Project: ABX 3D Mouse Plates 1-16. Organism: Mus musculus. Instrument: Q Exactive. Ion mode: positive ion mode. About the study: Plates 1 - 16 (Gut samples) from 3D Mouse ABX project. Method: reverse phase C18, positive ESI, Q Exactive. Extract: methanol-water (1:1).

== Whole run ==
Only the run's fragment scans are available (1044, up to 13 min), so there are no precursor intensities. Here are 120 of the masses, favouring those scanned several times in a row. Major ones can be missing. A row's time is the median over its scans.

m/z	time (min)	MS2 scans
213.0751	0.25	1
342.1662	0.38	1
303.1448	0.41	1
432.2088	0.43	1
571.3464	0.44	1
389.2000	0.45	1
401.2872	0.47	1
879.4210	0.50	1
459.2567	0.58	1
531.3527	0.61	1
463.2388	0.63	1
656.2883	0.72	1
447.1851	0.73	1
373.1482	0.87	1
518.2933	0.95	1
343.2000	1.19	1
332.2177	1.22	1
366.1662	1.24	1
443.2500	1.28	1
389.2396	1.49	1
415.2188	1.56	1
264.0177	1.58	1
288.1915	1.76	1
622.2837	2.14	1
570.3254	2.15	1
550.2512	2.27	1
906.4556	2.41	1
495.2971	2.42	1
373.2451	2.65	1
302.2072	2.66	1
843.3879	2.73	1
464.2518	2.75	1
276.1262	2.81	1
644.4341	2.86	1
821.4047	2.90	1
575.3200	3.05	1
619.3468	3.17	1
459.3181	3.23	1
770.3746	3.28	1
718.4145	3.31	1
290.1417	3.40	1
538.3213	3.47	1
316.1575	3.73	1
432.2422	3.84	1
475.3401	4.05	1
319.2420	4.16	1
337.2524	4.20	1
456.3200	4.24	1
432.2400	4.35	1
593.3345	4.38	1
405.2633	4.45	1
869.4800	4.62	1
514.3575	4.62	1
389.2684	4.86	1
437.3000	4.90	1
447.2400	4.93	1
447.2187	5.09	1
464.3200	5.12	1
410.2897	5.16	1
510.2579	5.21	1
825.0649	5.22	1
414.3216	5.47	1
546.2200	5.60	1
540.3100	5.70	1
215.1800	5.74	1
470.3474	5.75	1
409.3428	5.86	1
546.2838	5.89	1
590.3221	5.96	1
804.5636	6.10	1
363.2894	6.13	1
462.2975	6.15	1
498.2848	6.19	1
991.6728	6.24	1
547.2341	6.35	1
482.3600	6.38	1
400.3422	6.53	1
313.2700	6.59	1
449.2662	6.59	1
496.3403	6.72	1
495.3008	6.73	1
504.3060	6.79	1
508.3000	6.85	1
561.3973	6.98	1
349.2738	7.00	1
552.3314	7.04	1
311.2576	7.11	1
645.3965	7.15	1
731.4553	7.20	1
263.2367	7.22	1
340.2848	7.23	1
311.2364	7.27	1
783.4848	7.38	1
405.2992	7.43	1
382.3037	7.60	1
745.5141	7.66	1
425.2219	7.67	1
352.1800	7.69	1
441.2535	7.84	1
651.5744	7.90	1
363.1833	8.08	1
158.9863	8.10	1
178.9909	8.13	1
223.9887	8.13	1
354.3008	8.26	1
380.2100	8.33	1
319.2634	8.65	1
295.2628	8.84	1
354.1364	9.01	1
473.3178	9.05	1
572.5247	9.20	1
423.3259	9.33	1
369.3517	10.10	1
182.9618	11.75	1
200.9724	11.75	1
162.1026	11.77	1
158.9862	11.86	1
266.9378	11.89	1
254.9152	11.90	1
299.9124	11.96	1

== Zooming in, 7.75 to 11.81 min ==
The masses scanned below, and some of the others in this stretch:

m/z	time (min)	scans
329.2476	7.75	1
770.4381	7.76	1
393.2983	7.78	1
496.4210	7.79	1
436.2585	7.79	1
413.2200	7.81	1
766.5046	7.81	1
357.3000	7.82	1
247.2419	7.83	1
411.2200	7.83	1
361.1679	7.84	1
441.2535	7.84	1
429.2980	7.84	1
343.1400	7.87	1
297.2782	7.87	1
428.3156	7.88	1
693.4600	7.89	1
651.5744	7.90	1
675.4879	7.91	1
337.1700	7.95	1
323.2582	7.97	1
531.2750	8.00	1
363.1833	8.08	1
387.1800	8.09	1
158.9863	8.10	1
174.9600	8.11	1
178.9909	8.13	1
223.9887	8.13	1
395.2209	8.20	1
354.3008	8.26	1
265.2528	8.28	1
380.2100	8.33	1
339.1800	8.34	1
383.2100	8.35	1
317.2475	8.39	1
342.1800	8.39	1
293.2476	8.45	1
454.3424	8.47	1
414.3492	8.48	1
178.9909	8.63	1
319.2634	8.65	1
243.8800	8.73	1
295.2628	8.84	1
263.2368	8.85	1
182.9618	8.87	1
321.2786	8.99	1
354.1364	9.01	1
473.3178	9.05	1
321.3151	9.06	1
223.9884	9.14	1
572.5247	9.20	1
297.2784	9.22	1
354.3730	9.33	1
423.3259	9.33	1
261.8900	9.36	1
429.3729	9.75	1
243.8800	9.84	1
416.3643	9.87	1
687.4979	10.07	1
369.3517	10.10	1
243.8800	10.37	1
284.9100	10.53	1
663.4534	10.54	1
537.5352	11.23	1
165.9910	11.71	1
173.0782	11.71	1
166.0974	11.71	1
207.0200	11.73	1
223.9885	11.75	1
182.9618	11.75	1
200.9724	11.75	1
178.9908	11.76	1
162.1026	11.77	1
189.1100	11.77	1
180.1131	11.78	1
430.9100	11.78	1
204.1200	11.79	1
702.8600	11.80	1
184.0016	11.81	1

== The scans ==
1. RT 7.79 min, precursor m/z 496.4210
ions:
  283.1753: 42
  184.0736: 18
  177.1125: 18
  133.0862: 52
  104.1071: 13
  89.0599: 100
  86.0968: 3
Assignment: Likely formula C26H54O7 ([M+NH4]+, ion C26H58NO7+). Class: Organooxygen compounds.
Fragment ions:
  m/z 283.1753 C12H27O7+

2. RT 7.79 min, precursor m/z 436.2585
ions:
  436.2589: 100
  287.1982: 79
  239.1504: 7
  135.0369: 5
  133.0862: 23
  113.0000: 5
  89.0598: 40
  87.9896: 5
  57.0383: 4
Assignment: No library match. No confident formula. Low-mass fragments fit 133.0862 C6H13O3+, 89.0598 C4H9O2+. Often a marker: 133.0862 (polyethylene glycol unit), 89.0598 (polyethylene glycol unit); isomers are possible.

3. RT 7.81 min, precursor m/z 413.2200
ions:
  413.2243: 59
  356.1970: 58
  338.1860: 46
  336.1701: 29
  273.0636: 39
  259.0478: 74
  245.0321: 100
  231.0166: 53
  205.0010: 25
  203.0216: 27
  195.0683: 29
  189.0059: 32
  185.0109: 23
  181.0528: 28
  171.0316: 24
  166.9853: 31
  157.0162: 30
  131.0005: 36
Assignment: Likely calcium adduct ion: CaC18H35N3O5+.

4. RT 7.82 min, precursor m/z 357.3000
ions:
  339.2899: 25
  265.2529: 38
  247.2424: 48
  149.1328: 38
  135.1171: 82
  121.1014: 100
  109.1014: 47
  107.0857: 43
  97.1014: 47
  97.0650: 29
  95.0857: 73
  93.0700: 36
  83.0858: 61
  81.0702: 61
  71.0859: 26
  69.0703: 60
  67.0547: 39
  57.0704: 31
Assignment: Tentatively the lipid MG 18:1 (C21H40O4, [M+H]+).
Fragment ions:
  m/z 57.0704 C4H9+
  m/z 67.0547 C5H7+
  m/z 69.0703 C5H9+
  m/z 71.0859 C5H11+
  m/z 81.0702 C6H9+
  m/z 83.0858 C6H11+
  m/z 93.0700 C7H9+
  m/z 95.0857 C7H11+
  m/z 97.0650 C6H9O+
  m/z 97.1014 C7H13+
  m/z 107.0857 C8H11+
  m/z 109.1014 C8H13+
  m/z 121.1014 C9H13+
  m/z 135.1171 C10H15+
  m/z 149.1328 C11H17+
  m/z 247.2424 C18H31+
  m/z 265.2529 C18H33O+ (C3H8O3 lost)
  m/z 339.2899 C21H39O3+ (H2O lost)

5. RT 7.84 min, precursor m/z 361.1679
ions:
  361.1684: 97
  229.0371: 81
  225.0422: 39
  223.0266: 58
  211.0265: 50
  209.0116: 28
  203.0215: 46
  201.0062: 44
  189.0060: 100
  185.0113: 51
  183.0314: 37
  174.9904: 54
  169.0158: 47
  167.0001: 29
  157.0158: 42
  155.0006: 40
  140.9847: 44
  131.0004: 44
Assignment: Likely nickel adduct ion: NiC17H35O2S+.

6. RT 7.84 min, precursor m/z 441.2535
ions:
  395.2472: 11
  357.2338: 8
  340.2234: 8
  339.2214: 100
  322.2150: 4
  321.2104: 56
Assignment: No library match. Formula candidates: C21H37N4O4S+ 0.26.

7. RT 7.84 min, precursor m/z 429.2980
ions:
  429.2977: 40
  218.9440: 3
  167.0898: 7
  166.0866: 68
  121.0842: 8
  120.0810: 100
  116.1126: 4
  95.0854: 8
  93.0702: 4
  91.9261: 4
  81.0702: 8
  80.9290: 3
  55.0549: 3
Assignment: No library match. No confident formula. Low-mass fragments fit 166.0866 C9H12NO2+, 120.0810 C8H10N+, 95.0854 C7H11+, 81.0702 C6H9+. Often a marker: 120.0810 (phenylalanine immonium); isomers are possible.

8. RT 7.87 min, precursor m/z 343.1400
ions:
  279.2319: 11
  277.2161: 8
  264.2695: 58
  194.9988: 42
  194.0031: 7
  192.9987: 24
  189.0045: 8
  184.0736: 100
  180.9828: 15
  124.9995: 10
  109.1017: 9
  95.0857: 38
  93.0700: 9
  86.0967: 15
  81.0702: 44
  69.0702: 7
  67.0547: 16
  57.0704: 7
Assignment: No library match. No confident formula. Low-mass fragments fit 109.1017 C8H13+, 95.0857 C7H11+, 93.0700 C7H9+, 86.0967 C5H12N+, 81.0702 C6H9+, 69.0702 C5H9+, 67.0547 C5H7+, 57.0704 C4H9+.

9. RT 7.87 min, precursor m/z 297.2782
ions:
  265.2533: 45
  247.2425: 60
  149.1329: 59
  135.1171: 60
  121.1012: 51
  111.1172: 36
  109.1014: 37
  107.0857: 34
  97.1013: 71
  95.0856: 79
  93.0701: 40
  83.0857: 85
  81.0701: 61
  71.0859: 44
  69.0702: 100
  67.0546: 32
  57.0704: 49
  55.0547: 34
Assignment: Tentatively the lipid FA 18:1 methyl ester (C19H36O2, [M+H]+).
Fragment ions:
  m/z 55.0547 C4H7+
  m/z 57.0704 C4H9+
  m/z 67.0546 C5H7+
  m/z 69.0702 C5H9+
  m/z 71.0859 C5H11+
  m/z 81.0701 C6H9+
  m/z 83.0857 C6H11+
  m/z 93.0701 C7H9+
  m/z 95.0856 C7H11+
  m/z 97.1013 C7H13+
  m/z 107.0857 C8H11+
  m/z 109.1014 C8H13+ (C11H24O2 lost)
  m/z 111.1172 C8H15+ (C11H22O2 lost)
  m/z 121.1012 C9H13+
  m/z 135.1171 C10H15+
  m/z 149.1329 C11H17+
  m/z 247.2425 C18H31+
  m/z 265.2533 C18H33O+ (CH4O lost)

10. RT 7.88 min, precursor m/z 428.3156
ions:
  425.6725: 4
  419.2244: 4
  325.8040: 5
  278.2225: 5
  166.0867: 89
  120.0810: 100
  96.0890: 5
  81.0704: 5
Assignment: Tentatively the lipid FA 18:2 amide of phenylalanine (C27H41NO3, [M+H]+).
Fragment ions:
  m/z 81.0704 C6H9+
  m/z 120.0810 C8H10N+
  m/z 166.0867 C9H12NO2+

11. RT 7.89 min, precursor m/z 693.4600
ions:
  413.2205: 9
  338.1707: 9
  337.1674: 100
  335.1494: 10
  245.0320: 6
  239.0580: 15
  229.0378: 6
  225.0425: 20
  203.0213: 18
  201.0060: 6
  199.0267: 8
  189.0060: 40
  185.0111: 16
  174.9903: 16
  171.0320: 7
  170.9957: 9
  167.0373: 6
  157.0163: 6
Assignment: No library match. Formula candidates: C38H66N2O7P+ 0.23.

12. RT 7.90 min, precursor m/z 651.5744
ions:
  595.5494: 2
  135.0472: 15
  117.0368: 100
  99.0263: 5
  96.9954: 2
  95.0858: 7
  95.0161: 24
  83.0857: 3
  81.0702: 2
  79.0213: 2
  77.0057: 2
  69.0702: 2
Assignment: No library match. Formula candidates: C41H79O3S+ 0.33. Low-mass fragments fit 95.0858 C7H11+.

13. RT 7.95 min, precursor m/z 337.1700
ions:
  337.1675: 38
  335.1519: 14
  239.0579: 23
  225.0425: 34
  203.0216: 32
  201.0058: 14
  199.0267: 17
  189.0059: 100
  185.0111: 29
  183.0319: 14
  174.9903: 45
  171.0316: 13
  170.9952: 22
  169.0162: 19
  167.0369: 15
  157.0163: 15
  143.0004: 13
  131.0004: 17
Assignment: Likely nickel adduct ion: NiC15H35O2S+.

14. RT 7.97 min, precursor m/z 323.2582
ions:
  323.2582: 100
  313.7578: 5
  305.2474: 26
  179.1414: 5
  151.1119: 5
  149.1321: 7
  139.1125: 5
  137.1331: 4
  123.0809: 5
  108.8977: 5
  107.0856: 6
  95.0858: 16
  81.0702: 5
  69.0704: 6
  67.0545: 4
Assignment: Tentatively CCCc1oc(CCCCCCCCCCC(=O)O)c(C)c1C or a related isomer (C20H34O3, [M+H]+).
Fragment ions:
  m/z 67.0545 C5H7+
  m/z 69.0704 C5H9+
  m/z 81.0702 C6H9+
  m/z 95.0858 C7H11+
  m/z 107.0856 C8H11+
  m/z 123.0809 C8H11O+
  m/z 137.1331 C10H17+ (C10H18O3 lost)
  m/z 139.1125 C9H15O+ (C11H20O2 lost)
  m/z 149.1321 C11H17+ (C9H18O3 lost)
  m/z 151.1119 C10H15O+ (C10H20O2 lost)
  m/z 305.2474 C20H33O2+ (H2O lost)
  m/z 323.2582 C20H35O3+ (precursor)

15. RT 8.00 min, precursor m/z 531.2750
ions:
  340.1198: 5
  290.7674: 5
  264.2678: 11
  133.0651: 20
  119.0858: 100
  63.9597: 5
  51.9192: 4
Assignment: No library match. Formula candidates: C33H39O6+ 0.13; C34H35N4O2+ 0.11. Low-mass fragments fit 119.0858 C9H11+.

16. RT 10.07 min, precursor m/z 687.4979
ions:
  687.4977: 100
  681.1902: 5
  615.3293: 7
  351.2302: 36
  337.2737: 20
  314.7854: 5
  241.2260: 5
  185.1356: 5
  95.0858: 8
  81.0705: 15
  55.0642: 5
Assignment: Tentative composition C43H68NaO5+.
Fragment ions:
  m/z 81.0705 C6H9+
  m/z 95.0858 C7H11+
  m/z 337.2737 C21H37O3+
  m/z 351.2302 C22H32NaO2+
  m/z 687.4977 C43H68NaO5+ (precursor)

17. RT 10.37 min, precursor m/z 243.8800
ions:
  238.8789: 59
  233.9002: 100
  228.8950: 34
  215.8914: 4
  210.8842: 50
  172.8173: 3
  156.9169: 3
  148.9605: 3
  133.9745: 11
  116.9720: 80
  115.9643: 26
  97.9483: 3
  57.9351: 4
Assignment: Reads as inorganic or metal-containing ion.

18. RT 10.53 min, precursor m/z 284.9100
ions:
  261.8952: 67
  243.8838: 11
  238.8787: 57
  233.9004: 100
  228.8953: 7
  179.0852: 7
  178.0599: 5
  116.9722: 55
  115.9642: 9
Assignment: Reads as inorganic or metal-containing ion.

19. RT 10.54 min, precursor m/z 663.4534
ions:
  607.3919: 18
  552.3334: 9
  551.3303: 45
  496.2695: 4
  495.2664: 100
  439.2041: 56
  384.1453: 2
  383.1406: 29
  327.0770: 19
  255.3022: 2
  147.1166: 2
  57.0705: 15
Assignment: [M+H]+ of C42H63O4P, probably Tris(2,4-di-tert-butylphenyl)phosphate, CC(C)(C)c1ccc(OP(=O)(Oc2ccc(C(C)(C)C)cc2C(C)(C)C)Oc2ccc(C(C)(C)C)cc2C(C)(C)C)c(C(C)(C)C)c1. Class: Organic phosphoric acids and derivatives.
Chance of each structure for C42H63O4P [M+H]+:
  Tris(2,4-di-tert-butylphenyl)phosphate, CC(C)(C)c1ccc(OP(=O)(Oc2ccc(C(C)(C)C)cc2C(C)(C)C)Oc2ccc(C(C)(C)C)cc2C(C)(C)C)c(C(C)(C)C)c1: 0.81
  other: 0.19
Fragment ions:
  m/z 57.0705 C4H9+ (piece *C(C)(C)C)
  m/z 383.1406 C22H24O4P+
  m/z 439.2041 C26H32O4P+
  m/z 495.2664 C30H40O4P+ (C12H24 lost)
  m/z 551.3303 C34H48O4P+ (C8H16 lost)
  m/z 607.3919 C38H56O4P+ (C4H8 lost)

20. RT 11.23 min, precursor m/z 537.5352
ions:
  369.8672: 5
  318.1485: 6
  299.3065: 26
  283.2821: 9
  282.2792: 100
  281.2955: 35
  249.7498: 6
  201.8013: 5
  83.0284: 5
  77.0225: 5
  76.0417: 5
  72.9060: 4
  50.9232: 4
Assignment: Tentatively N-[2-(hexadecanoylamino)ethyl]hexadecanamide, CCCCCCCCCCCCCCCC(=O)NCCNC(=O)CCCCCCCCCCCCCCC or a related isomer (C34H68N2O2, [M+H]+). Class: Fatty Acyls. A better scan would help confirm this.
Fragment ions:
  m/z 281.2955 C18H37N2+
  m/z 282.2792 C18H36NO+
  m/z 299.3065 C18H39N2O+

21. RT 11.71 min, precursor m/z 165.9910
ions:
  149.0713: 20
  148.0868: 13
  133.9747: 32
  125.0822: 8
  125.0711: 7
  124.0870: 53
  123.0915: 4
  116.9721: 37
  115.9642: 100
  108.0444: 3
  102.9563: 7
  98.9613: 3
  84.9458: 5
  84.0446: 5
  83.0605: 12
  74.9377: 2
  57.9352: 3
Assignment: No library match. No confident formula.

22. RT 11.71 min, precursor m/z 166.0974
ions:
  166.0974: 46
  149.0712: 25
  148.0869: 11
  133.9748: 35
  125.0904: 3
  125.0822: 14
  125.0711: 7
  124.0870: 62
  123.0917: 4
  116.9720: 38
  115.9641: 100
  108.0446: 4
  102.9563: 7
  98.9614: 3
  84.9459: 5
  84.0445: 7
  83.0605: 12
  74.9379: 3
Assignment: The ion is C8H12N3O+. A better scan would help confirm this.

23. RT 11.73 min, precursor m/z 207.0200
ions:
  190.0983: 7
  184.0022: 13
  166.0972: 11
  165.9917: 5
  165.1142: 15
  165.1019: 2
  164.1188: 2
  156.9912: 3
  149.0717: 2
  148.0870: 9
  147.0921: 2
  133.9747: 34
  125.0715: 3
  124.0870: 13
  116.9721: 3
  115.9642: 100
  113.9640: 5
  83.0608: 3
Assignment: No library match. No confident formula.

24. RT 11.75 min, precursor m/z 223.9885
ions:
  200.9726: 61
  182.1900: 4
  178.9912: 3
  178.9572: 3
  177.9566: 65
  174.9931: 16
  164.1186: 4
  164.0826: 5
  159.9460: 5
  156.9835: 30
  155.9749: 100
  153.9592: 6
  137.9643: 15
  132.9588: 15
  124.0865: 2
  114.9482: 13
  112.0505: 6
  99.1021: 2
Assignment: Reads as inorganic or metal-containing ion.

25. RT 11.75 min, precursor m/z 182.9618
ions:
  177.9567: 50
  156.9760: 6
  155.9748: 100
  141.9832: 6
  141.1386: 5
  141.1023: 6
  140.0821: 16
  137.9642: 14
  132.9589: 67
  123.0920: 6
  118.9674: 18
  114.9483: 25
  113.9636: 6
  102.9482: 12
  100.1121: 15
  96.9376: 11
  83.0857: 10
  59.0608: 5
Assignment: Reads as inorganic or metal-containing ion.

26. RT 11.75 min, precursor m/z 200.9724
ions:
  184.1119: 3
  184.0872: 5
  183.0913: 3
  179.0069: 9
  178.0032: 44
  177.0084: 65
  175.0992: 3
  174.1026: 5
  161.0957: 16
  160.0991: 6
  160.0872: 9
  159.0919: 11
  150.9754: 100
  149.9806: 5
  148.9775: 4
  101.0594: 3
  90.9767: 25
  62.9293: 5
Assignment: Reads as inorganic or metal-containing ion. A better scan would help confirm this.

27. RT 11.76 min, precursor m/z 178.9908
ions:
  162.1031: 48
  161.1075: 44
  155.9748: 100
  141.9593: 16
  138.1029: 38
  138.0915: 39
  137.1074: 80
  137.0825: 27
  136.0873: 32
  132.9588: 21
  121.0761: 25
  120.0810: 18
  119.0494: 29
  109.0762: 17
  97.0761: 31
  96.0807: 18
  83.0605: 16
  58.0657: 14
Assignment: Reads as inorganic or metal-containing ion. A better scan would help confirm this.

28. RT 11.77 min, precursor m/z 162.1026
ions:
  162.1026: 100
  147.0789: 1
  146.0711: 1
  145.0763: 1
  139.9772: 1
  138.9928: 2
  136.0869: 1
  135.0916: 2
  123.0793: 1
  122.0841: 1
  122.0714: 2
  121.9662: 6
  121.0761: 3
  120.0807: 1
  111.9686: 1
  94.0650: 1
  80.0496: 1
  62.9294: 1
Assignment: The ion is C9H12N3+. A better scan would help confirm this.
Fragment ions:
  m/z 80.0496 C5H6N+ (C4H6N2 lost)
  m/z 94.0650 C6H8N+ (C3H4N2 lost)
  m/z 120.0807 C8H10N+ (CH2N2 lost)
  m/z 121.0761 C7H9N2+ (C2H3N lost)
  m/z 122.0714 C6H8N3+ (C3H4 lost)
  m/z 122.0841 C7H10N2+•
  m/z 123.0793 C6H9N3+•
  m/z 135.0916 C8H11N2+ (HCN lost)
  m/z 136.0869 C7H10N3+ (C2H2 lost)
  m/z 145.0763 C9H9N2+ (NH3 lost)
  m/z 146.0711 C8H8N3+ (CH4 lost)
  m/z 147.0789 C8H9N3+•
  m/z 162.1026 C9H12N3+ (precursor)

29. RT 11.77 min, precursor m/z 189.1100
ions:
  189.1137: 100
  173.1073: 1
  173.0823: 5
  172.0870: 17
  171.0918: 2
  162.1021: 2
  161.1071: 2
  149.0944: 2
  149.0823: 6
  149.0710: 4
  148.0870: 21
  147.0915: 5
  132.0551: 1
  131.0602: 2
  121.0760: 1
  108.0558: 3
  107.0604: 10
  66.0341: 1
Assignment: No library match. No confident formula. Low-mass fragments fit 108.0558 C5H6N3+, 107.0604 C6H7N2+.

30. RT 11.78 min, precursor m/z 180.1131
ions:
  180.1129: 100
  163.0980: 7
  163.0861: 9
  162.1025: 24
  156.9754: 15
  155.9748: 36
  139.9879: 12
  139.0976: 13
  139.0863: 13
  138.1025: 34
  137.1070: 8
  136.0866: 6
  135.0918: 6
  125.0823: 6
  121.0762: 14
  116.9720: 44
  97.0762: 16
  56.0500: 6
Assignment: Tentative composition C9H14N3O+.
Fragment ions:
  m/z 56.0500 C3H6N+ (C6H8N2O lost)
  m/z 97.0762 C5H9N2+ (C4H5NO lost)
  m/z 121.0762 C7H9N2+ (C2H5NO lost)
  m/z 135.0918 C8H11N2+ (CH3NO lost)
  m/z 136.0866 C7H10N3+ (C2H4O lost)
  m/z 137.1070 C8H13N2+ (HNCO lost)
  m/z 138.1025 C7H12N3+ (C2H2O lost)
  m/z 139.0863 C7H11N2O+ (C2H3N lost)
  m/z 162.1025 C9H12N3+ (H2O lost)
  m/z 163.0861 C9H11N2O+ (NH3 lost)
  m/z 180.1129 C9H14N3O+ (precursor)

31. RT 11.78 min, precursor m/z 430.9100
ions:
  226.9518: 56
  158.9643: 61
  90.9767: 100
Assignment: Reads as salt cluster ion.

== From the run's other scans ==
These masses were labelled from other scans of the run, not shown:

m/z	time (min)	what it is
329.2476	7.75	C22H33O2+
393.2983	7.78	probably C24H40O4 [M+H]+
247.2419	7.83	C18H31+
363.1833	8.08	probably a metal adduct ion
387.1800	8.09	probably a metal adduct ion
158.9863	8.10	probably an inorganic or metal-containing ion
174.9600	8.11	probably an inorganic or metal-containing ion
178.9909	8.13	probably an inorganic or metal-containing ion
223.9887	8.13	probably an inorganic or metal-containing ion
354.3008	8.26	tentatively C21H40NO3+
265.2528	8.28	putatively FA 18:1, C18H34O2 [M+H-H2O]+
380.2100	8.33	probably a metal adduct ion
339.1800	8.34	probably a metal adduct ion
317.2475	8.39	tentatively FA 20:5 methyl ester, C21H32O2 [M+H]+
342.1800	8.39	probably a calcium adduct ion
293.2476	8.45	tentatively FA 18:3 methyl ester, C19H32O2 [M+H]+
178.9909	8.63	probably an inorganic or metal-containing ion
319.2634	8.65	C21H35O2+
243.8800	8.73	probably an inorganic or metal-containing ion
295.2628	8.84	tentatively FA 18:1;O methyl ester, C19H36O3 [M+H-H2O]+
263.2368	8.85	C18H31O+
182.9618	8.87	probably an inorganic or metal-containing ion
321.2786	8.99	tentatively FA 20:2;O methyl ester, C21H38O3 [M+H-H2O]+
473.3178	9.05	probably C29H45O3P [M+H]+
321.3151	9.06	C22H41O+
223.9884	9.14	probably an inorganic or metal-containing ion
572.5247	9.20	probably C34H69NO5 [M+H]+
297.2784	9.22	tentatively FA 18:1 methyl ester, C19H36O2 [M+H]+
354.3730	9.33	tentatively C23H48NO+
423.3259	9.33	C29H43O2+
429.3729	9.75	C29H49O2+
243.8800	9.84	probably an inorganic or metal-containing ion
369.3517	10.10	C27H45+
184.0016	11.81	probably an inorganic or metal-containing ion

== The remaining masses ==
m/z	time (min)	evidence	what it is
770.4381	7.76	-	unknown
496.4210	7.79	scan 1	probably C26H54O7 [M+NH4]+, in a PEG-type series, so probably a contaminant
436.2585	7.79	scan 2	unknown
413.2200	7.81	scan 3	probably a calcium adduct ion
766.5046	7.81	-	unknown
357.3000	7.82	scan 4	tentatively MG 18:1, C21H40O4 [M+H]+
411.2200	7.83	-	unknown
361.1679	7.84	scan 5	probably a nickel adduct ion
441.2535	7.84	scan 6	unknown
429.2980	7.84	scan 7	unknown
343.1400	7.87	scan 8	unknown
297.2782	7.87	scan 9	tentatively FA 18:1 methyl ester, C19H36O2 [M+H]+
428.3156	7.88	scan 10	tentatively FA 18:2 amide of phenylalanine, C27H41NO3 [M+H]+
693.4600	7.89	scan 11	unknown
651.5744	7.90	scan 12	unknown
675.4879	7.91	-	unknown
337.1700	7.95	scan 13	probably a nickel adduct ion
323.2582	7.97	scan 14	tentatively CCCc1oc(CCCCCCCCCCC(=O)O)c(C)c1C or an isomer, C20H34O3 [M+H]+
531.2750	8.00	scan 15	unknown
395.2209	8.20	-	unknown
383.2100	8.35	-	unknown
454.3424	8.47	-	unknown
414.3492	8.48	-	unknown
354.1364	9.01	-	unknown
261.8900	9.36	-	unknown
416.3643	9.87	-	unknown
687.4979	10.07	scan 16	tentatively C43H68NaO5+
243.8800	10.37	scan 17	probably an inorganic or metal-containing ion
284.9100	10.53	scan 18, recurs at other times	probably an inorganic or metal-containing ion (perhaps background, or a peak's tail)
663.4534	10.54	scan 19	likely Tris(2,4-di-tert-butylphenyl)phosphate, C42H63O4P [M+H]+, usually a lab contaminant
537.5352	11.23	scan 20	tentatively N-[2-(hexadecanoylamino)ethyl]hexadecanamide or an isomer, C34H68N2O2 [M+H]+, usually a lab contaminant
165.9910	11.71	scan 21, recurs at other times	unknown (perhaps background, or a peak's tail)
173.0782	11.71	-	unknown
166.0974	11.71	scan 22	probably C8H12N3O+
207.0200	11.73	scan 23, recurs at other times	unknown (perhaps background, or a peak's tail)
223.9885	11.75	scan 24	probably an inorganic or metal-containing ion
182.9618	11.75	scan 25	probably an inorganic or metal-containing ion
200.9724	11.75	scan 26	probably an inorganic or metal-containing ion
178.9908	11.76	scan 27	probably an inorganic or metal-containing ion
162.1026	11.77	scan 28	probably C9H12N3+
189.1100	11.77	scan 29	unknown
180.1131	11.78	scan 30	tentatively C9H14N3O+
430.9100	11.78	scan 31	probably a salt cluster ion
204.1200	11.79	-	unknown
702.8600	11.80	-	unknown